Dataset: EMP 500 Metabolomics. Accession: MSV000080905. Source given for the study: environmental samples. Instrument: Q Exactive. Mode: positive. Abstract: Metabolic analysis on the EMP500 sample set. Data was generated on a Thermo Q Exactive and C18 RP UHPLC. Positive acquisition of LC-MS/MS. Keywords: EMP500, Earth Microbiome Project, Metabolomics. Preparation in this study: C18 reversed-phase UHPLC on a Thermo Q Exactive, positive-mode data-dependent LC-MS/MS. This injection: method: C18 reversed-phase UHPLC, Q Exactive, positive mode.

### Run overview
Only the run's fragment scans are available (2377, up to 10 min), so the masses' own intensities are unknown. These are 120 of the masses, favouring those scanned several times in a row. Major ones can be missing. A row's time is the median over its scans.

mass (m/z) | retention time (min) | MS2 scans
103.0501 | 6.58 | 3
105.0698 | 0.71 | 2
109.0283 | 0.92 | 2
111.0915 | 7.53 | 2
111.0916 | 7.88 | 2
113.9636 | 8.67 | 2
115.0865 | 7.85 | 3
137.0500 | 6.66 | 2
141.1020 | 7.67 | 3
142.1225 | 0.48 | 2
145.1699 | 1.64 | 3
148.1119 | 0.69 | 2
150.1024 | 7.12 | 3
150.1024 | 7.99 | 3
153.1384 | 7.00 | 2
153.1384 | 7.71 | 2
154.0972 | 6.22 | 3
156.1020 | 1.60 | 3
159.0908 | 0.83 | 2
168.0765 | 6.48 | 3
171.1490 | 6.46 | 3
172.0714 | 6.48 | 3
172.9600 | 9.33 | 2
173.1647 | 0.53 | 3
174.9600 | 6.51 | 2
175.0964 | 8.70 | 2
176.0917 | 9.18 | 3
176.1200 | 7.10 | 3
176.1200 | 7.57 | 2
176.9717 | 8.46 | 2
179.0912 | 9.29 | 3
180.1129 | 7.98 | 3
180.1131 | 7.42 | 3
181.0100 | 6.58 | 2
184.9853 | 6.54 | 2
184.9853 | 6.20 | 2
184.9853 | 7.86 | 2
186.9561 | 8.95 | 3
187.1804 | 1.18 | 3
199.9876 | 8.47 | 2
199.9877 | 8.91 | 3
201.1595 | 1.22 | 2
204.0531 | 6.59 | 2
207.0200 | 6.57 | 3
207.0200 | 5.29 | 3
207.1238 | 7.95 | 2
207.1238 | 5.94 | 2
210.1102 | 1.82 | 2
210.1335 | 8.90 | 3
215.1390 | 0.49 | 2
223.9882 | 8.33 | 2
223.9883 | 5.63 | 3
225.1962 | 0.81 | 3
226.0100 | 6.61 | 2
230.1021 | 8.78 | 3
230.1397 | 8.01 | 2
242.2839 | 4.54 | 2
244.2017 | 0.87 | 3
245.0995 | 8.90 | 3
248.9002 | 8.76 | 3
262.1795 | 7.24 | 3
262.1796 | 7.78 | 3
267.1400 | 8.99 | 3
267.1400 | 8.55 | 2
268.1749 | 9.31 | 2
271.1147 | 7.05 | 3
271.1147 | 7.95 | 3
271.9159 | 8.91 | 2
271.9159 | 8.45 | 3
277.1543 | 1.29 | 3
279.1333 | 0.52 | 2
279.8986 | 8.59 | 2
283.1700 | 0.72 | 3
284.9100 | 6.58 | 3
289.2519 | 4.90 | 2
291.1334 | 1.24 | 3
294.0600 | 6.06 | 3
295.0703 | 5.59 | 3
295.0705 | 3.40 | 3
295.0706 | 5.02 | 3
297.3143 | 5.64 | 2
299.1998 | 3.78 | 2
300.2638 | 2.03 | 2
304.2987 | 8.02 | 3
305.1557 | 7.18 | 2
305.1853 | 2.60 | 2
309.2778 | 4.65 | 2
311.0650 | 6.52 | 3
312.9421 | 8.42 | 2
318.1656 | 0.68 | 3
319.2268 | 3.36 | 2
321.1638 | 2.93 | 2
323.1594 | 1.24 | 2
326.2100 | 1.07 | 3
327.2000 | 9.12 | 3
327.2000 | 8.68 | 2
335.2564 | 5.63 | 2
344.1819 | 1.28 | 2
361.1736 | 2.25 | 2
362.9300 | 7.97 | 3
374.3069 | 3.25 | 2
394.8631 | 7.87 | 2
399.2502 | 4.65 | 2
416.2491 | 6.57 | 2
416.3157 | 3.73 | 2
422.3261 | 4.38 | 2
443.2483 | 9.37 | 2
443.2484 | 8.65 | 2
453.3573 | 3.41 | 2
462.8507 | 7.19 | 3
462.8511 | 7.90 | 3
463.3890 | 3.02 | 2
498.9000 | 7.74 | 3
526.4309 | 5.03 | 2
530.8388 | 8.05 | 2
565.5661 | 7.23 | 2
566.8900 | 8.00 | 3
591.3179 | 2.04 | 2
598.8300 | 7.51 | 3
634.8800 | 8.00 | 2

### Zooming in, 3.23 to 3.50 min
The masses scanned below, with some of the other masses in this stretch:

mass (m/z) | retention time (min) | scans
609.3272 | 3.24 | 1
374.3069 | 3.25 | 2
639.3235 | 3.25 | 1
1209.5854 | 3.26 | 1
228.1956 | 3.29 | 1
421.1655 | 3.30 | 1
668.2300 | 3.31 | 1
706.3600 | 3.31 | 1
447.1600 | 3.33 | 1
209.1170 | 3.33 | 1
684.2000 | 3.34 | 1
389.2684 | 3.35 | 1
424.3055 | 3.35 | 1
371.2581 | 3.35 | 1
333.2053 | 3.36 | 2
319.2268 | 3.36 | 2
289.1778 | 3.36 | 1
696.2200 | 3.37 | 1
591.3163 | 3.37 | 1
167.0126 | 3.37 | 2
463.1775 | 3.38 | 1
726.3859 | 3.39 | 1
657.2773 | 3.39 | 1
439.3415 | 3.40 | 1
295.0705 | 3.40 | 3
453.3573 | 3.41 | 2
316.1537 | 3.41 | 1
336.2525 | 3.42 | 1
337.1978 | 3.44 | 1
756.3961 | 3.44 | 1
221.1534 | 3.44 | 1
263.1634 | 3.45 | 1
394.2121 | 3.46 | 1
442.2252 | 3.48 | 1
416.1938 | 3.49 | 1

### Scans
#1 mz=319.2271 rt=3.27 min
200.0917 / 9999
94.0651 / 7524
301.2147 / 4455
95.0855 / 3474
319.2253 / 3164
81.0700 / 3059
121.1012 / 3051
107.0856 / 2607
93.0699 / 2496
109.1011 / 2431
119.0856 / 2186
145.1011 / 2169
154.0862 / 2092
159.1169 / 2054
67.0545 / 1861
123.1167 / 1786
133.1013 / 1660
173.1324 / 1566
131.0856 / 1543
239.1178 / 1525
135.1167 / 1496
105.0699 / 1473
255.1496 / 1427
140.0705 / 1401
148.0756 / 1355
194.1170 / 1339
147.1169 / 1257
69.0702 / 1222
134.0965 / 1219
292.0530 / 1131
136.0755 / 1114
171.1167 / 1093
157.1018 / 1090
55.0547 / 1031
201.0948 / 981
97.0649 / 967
Ion formula C20H31O3+; adduct and structure open. Estimated probability 1.00.
Peak assignments:
  m/z 319.2253 C20H31O3+ precursor
  m/z 301.2147 C20H29O2+ (loss of H2O)
  m/z 173.1324 C13H17+
  m/z 171.1167 C13H15+
  m/z 159.1169 C12H15+
  m/z 157.1018 C12H13+
  m/z 147.1169 C11H15+
  m/z 145.1011 C11H13+
  m/z 135.1167 C10H15+
  m/z 133.1013 C10H13+
  m/z 131.0856 C10H11+
  m/z 123.1167 C9H15+
  m/z 121.1012 C9H13+
  m/z 119.0856 C9H11+
  m/z 109.1011 C8H13+
  m/z 107.0856 C8H11+
  m/z 105.0699 C8H9+
  m/z 97.0649 C6H9O+
  m/z 95.0855 C7H11+
  m/z 93.0699 C7H9+
  m/z 81.0700 C6H9+
  m/z 69.0702 C5H9+
  m/z 67.0545 C5H7+
  m/z 55.0547 C4H7+
Ranked candidates:
  Steviol, C=C1CC23CCC4C(C)(C(=O)O)CCCC4(C)C2CCC1(O)C3 as [M+H]+, p=18%
  CC1CCC2(CO)C(C(=O)O)=CCCC2C1(C)CCC(CO)CCO as [M+H-2H2O]+, p=3%
  other, p=79%

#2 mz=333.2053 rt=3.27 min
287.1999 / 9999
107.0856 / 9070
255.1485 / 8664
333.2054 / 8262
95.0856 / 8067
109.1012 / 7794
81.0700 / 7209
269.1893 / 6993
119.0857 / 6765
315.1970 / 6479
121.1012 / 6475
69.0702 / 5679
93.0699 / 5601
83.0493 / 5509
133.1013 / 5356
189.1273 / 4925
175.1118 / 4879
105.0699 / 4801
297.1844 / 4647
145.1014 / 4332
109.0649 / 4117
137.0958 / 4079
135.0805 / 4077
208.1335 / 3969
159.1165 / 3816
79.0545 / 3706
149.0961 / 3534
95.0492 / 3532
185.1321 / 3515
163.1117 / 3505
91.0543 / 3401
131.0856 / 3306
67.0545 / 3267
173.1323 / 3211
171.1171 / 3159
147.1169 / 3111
Ion formula C20H29O4+; adduct and structure open. Estimated probability 1.00.
Peak assignments:
  m/z 333.2054 C20H29O4+ precursor
  m/z 315.1970 C20H27O3+ (loss of H2O)
  m/z 297.1844 C20H25O2+ (loss of 2 H2O)
  m/z 287.1999 C19H27O2+ (loss of CH2O2)
  m/z 269.1893 C19H25O+ (loss of CH2O2 + H2O)
  m/z 189.1273 C13H17O+
  m/z 185.1321 C14H17+
  m/z 175.1118 C12H15O+
  m/z 173.1323 C13H17+
  m/z 171.1171 C13H15+
  m/z 163.1117 C11H15O+
  m/z 159.1165 C12H15+
  m/z 149.0961 C10H13O+
  m/z 147.1169 C11H15+
  m/z 145.1014 C11H13+
  m/z 137.0958 C9H13O+
  m/z 135.0805 C9H11O+
  m/z 133.1013 C10H13+
  m/z 131.0856 C10H11+
  m/z 121.1012 C9H13+
  m/z 119.0857 C9H11+
  m/z 109.1012 C8H13+
  m/z 109.0649 C7H9O+
  m/z 107.0856 C8H11+
  m/z 105.0699 C8H9+
  m/z 95.0856 C7H11+
  m/z 95.0492 C6H7O+
  m/z 93.0699 C7H9+
  m/z 91.0543 C7H7+
  m/z 83.0493 C5H7O+
  m/z 81.0700 C6H9+
  m/z 79.0545 C6H7+
  m/z 69.0702 C5H9+
  m/z 67.0545 C5H7+

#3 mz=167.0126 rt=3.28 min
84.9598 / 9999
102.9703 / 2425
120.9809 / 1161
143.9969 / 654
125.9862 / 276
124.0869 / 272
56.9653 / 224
Reads as inorganic or metal-containing ion. Estimated probability 0.80.

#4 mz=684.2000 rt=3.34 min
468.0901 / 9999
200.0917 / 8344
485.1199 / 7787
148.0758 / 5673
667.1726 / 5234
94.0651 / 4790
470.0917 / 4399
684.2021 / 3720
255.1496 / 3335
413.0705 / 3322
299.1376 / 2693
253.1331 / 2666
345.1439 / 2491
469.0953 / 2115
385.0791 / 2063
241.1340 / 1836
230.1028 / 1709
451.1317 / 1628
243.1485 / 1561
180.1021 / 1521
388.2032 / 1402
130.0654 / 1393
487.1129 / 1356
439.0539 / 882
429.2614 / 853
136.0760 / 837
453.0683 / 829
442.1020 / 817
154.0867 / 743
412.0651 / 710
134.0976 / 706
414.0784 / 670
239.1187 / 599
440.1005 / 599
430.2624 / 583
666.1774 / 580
Mass differences fit NH3 to 667.1726. Small ions: 154.0867 C8H12NO2+, 136.0760 C8H10NO+, 130.0654 C9H8N+, 94.0651 C6H8N+.

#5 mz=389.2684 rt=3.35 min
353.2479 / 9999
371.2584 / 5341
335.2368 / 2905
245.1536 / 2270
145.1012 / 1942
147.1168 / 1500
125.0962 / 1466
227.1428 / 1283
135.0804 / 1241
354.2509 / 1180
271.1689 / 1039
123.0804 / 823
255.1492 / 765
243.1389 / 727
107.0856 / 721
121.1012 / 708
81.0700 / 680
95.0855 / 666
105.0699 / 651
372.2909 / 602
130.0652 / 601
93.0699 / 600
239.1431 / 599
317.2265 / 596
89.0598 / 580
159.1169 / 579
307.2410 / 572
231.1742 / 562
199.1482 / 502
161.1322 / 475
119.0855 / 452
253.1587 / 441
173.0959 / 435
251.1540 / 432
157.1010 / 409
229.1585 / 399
Ion formula C24H37O4+; adduct and structure open. Estimated probability 1.00. Class: Steroids and steroid derivatives.
Peak assignments:
  m/z 371.2584 C24H35O3+ (loss of H2O)
  m/z 353.2479 C24H33O2+ (loss of 2 H2O)
  m/z 335.2368 C24H31O+ (loss of 3 H2O)
  m/z 317.2265 C24H29+
  m/z 307.2410 C23H31+
  m/z 271.1689 C18H23O2+
  m/z 245.1536 C16H21O2+
  m/z 243.1389 C16H19O2+
  m/z 231.1742 C16H23O+
  m/z 227.1428 C16H19O+
  m/z 199.1482 C15H19+
  m/z 173.0959 C12H13O+
  m/z 161.1322 C12H17+
  m/z 159.1169 C12H15+
  m/z 157.1010 C12H13+
  m/z 147.1168 C11H15+
  m/z 145.1012 C11H13+
  m/z 135.0804 C9H11O+
  m/z 125.0962 C8H13O+
  m/z 123.0804 C8H11O+
  m/z 121.1012 C9H13+
  m/z 119.0855 C9H11+
  m/z 107.0856 C8H11+
  m/z 105.0699 C8H9+
  m/z 95.0855 C7H11+
  m/z 93.0699 C7H9+
  m/z 81.0700 C6H9+

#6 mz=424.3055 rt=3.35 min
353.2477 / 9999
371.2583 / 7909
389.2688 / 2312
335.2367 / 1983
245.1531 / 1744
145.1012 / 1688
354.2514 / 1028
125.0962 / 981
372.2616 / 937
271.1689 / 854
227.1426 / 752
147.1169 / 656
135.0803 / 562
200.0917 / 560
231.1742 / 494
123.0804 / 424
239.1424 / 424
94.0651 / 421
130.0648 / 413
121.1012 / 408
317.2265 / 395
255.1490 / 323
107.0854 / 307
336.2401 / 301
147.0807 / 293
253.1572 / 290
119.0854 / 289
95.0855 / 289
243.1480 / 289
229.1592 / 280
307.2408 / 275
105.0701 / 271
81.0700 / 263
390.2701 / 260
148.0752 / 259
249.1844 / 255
[M+NH4]+ of C24H38O5; probably CC(CCC(=O)O)C1CCC2C3C(=O)C(O)C4CC(O)CCC4(C)C3CCC12C or a near isomer. Estimated probability 0.71.
Peak assignments:
  m/z 389.2688 C24H37O4+ (loss of H2O + NH3)
  m/z 371.2583 C24H35O3+ (loss of 2 H2O + NH3)
  m/z 353.2477 C24H33O2+
  m/z 335.2367 C24H31O+
  m/z 231.1742 C16H23O+
  m/z 227.1426 C16H19O+
  m/z 200.0917 C9H14NO4+
  m/z 147.1169 C11H15+
  m/z 145.1012 C11H13+
  m/z 135.0803 C9H11O+
  m/z 125.0962 C8H13O+
  m/z 123.0804 C8H11O+
  m/z 121.1012 C9H13+
Ranked candidates for C24H38O5 [M+NH4]+:
  CC(CCC(=O)O)C1CCC2C3C(=O)C(O)C4CC(O)CCC4(C)C3CCC12C, p=14%
  other, p=86%

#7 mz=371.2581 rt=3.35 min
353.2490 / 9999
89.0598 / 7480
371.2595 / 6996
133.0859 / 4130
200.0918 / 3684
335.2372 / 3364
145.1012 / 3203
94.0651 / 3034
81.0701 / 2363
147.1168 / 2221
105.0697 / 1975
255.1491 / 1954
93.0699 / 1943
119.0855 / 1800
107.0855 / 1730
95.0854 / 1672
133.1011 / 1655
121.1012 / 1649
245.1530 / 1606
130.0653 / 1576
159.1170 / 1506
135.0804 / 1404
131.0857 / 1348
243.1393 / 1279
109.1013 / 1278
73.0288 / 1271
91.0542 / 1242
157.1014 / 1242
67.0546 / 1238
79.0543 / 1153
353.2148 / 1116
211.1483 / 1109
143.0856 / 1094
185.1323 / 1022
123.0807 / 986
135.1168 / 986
Comes out with scan 6, and the two masses fit one molecule, C24H38O5, as [M+NH4]+ there and [M+H-2H2O]+ here. So this ion is probably C24H35O3+.
Peak assignments:
  m/z 371.2595 C24H35O3+ precursor
  m/z 353.2490 C24H33O2+ (loss of H2O)
  m/z 335.2372 C24H31O+ (loss of 2 H2O)
  m/z 245.1530 C16H21O2+
  m/z 211.1483 C16H19+
  m/z 185.1323 C14H17+
  m/z 159.1170 C12H15+
  m/z 157.1014 C12H13+
  m/z 147.1168 C11H15+
  m/z 145.1012 C11H13+
  m/z 143.0856 C11H11+
  m/z 135.1168 C10H15+
  m/z 135.0804 C9H11O+
  m/z 133.1011 C10H13+
  m/z 131.0857 C10H11+
  m/z 123.0807 C8H11O+
  m/z 121.1012 C9H13+
  m/z 119.0855 C9H11+
  m/z 109.1013 C8H13+
  m/z 107.0855 C8H11+
  m/z 105.0697 C8H9+
  m/z 95.0854 C7H11+
  m/z 93.0699 C7H9+
  m/z 91.0542 C7H7+
  m/z 81.0701 C6H9+
  m/z 79.0543 C6H7+
  m/z 73.0288 C3H5O2+
  m/z 67.0546 C5H7+

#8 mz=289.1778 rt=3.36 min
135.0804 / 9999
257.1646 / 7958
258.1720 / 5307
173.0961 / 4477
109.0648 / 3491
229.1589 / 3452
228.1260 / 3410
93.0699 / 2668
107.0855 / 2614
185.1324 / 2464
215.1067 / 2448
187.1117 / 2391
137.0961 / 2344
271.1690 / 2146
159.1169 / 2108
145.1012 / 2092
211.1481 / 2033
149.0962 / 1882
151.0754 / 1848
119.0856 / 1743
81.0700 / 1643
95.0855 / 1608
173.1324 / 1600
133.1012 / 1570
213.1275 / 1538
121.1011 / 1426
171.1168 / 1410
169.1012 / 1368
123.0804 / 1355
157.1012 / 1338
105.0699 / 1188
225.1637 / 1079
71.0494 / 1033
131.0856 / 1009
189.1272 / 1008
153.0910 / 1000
Ion formula C18H25O3+; adduct and structure open. Estimated probability 1.00.
Peak assignments:
  m/z 271.1690 C18H23O2+ (loss of H2O)
  m/z 229.1589 C16H21O+ (loss of C2H4O2)
  m/z 225.1637 C17H21+ (loss of CH2O2 + H2O)
  m/z 215.1067 C14H15O2+ (loss of C4H10O)
  m/z 213.1275 C15H17O+ (loss of C3H8O2)
  m/z 211.1481 C16H19+ (loss of C2H6O3)
  m/z 189.1272 C13H17O+
  m/z 187.1117 C13H15O+
  m/z 185.1324 C14H17+
  m/z 173.1324 C13H17+
  m/z 173.0961 C12H13O+
  m/z 171.1168 C13H15+
  m/z 169.1012 C13H13+
  m/z 159.1169 C12H15+
  m/z 157.1012 C12H13+
  m/z 153.0910 C9H13O2+
  m/z 151.0754 C9H11O2+
  m/z 149.0962 C10H13O+
  m/z 145.1012 C11H13+
  m/z 137.0961 C9H13O+
  m/z 135.0804 C9H11O+
  m/z 133.1012 C10H13+
  m/z 131.0856 C10H11+
  m/z 123.0804 C8H11O+
  m/z 121.1011 C9H13+
  m/z 119.0856 C9H11+
  m/z 109.0648 C7H9O+
  m/z 107.0855 C8H11+
  m/z 105.0699 C8H9+
  m/z 95.0855 C7H11+
  m/z 93.0699 C7H9+
  m/z 81.0700 C6H9+
  m/z 71.0494 C4H7O+

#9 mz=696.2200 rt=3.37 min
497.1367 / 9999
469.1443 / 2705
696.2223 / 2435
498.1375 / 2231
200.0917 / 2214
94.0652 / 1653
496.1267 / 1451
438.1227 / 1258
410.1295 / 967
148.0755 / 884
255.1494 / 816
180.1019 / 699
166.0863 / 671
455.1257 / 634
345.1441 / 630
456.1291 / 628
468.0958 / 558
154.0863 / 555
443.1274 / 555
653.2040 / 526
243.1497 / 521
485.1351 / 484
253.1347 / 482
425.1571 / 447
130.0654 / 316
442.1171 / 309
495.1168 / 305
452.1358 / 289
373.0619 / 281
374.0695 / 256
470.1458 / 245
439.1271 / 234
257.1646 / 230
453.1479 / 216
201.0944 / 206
Small ions: 154.0863 C8H12NO2+, 94.0652 C6H8N+.

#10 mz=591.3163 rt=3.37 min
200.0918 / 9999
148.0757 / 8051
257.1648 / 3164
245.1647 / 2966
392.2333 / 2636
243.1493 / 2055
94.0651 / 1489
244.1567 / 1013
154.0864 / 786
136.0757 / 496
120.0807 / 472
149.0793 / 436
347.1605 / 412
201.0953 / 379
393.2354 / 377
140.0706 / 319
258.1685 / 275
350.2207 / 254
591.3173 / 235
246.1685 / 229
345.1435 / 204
C33H43N4O6+; most likely C33H42N4O6 as [M+H]+. No structure assigned. Estimated probability 0.71. Class: Tetrapyrroles and derivatives.
Peak assignments:
  m/z 591.3173 C33H43N4O6+ precursor
  m/z 392.2333 C24H30N3O2+
  m/z 347.1605 C18H23N2O5+
  m/z 257.1648 C16H21N2O+
  m/z 245.1647 C15H21N2O+
  m/z 244.1567 C15H20N2O+•
  m/z 243.1493 C15H19N2O+
  m/z 200.0918 C9H14NO4+
  m/z 154.0864 C8H12NO2+
  m/z 148.0757 C9H10NO+
  m/z 136.0757 C8H10NO+
  m/z 120.0807 C8H10N+
  m/z 94.0651 C6H8N+

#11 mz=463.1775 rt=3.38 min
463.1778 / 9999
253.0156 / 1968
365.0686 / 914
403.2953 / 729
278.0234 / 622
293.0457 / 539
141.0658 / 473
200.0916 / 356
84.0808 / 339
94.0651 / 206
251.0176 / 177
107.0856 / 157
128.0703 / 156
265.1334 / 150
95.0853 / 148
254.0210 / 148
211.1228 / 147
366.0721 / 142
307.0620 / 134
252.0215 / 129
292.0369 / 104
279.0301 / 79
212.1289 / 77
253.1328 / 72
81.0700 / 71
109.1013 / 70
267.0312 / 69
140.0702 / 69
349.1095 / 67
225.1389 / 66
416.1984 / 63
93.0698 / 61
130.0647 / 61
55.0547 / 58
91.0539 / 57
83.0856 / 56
Small ions: 141.0658 C6H9N2O2+, 107.0856 C8H11+, 95.0853 C7H11+, 94.0651 C6H8N+, 84.0808 C5H10N+. Commonly read as 84.0808 (lysine or pipecolate immonium), though other structures fit.

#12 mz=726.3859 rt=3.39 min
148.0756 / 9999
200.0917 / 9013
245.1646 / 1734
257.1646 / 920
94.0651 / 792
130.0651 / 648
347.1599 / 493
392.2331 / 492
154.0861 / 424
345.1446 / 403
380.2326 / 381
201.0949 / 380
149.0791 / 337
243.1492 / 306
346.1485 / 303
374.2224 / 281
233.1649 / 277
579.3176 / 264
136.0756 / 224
Small ions: 130.0651 C9H8N+, 94.0651 C6H8N+.

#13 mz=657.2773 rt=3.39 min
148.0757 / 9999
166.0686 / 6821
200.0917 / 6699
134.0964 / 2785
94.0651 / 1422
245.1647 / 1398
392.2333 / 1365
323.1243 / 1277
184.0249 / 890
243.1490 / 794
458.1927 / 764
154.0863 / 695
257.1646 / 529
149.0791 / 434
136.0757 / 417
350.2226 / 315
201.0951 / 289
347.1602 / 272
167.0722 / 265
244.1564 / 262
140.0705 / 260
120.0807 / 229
Small ions: 154.0863 C8H12NO2+, 134.0964 C9H12N+, 94.0651 C6H8N+.

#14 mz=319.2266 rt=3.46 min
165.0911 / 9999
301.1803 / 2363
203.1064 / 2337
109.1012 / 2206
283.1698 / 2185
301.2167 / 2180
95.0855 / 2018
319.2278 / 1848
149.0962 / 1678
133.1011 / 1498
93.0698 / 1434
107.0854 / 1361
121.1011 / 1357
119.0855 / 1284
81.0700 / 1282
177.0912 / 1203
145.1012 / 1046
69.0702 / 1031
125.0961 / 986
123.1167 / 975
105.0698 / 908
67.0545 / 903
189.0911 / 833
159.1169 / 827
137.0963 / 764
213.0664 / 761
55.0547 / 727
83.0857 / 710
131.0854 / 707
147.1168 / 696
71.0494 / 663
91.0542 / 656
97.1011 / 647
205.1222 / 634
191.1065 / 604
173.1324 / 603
Ion formula C20H31O3+; adduct and structure open. Estimated probability 0.99.
Peak assignments:
  m/z 319.2278 C20H31O3+ precursor
  m/z 301.2167 C20H29O2+ (loss of H2O)
  m/z 205.1222 C13H17O2+
  m/z 203.1064 C13H15O2+
  m/z 191.1065 C12H15O2+
  m/z 189.0911 C12H13O2+
  m/z 177.0912 C11H13O2+
  m/z 173.1324 C13H17+
  m/z 165.0911 C10H13O2+
  m/z 159.1169 C12H15+
  m/z 149.0962 C10H13O+
  m/z 147.1168 C11H15+
  m/z 145.1012 C11H13+
  m/z 137.0963 C9H13O+
  m/z 133.1011 C10H13+
  m/z 131.0854 C10H11+
  m/z 125.0961 C8H13O+
  m/z 123.1167 C9H15+
  m/z 121.1011 C9H13+
  m/z 119.0855 C9H11+
  m/z 109.1012 C8H13+
  m/z 107.0854 C8H11+
  m/z 105.0698 C8H9+
  m/z 97.1011 C7H13+
  m/z 95.0855 C7H11+
  m/z 93.0698 C7H9+
  m/z 91.0542 C7H7+
  m/z 83.0857 C6H11+
  m/z 81.0700 C6H9+
  m/z 71.0494 C4H7O+
  m/z 69.0702 C5H9+
  m/z 67.0545 C5H7+
  m/z 55.0547 C4H7+

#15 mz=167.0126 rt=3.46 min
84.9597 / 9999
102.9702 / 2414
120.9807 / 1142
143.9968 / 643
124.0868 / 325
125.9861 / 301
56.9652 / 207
Reads as inorganic or metal-containing ion. Estimated probability 0.80.

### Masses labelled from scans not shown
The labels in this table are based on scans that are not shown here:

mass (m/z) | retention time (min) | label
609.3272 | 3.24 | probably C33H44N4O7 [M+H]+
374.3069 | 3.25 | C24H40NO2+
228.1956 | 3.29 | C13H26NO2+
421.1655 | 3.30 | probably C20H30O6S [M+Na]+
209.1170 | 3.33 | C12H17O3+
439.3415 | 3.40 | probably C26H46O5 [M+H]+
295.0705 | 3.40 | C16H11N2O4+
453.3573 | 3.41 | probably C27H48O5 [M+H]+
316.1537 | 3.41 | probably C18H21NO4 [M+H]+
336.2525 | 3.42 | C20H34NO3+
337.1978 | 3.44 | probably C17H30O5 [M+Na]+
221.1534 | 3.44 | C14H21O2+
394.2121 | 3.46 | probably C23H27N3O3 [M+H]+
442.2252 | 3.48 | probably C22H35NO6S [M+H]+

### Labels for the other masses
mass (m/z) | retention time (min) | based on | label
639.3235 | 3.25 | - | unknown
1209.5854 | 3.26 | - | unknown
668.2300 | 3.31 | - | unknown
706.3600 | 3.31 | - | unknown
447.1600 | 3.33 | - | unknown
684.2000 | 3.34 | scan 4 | unknown
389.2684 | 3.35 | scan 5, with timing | probably [M+H-H2O]+ of the molecule that gives 424.3055 (C24H38O5)
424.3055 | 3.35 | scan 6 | likely CC(CCC(=O)O)C1CCC2C3C(=O)C(O)C4CC(O)CCC4(C)C3CCC12C or an isomer, C24H38O5 [M+NH4]+
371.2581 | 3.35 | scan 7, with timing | probably [M+H-2H2O]+ of the molecule that gives 424.3055 (C24H38O5)
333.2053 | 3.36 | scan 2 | C20H29O4+
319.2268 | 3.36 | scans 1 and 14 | C20H31O3+
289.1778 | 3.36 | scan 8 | C18H25O3+
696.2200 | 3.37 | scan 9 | unknown
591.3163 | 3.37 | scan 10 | probably C33H42N4O6 [M+H]+
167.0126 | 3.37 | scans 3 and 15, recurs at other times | probably an inorganic or metal-containing ion (perhaps background, or a peak's tail)
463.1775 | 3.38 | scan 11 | unknown
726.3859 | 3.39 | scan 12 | unknown
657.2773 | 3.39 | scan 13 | unknown
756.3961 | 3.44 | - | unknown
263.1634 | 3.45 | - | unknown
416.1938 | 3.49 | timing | probably [M+Na]+ of the molecule that gives 394.2121 (C23H27N3O3)

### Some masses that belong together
- At 3.35 min, 3 masses probably come from one molecule, likely CC(CCC(=O)O)C1CCC2C3C(=O)C(O)C4CC(O)CCC4(C)C3CCC12C or an isomer (C24H38O5): 424.3055 [M+NH4]+, 389.2684 [M+H-H2O]+ and 371.2581 [M+H-2H2O]+.
- At 3.46 min, 2 masses probably come from one molecule, C23H27N3O3: 394.2121 [M+H]+ and 416.1938 [M+Na]+.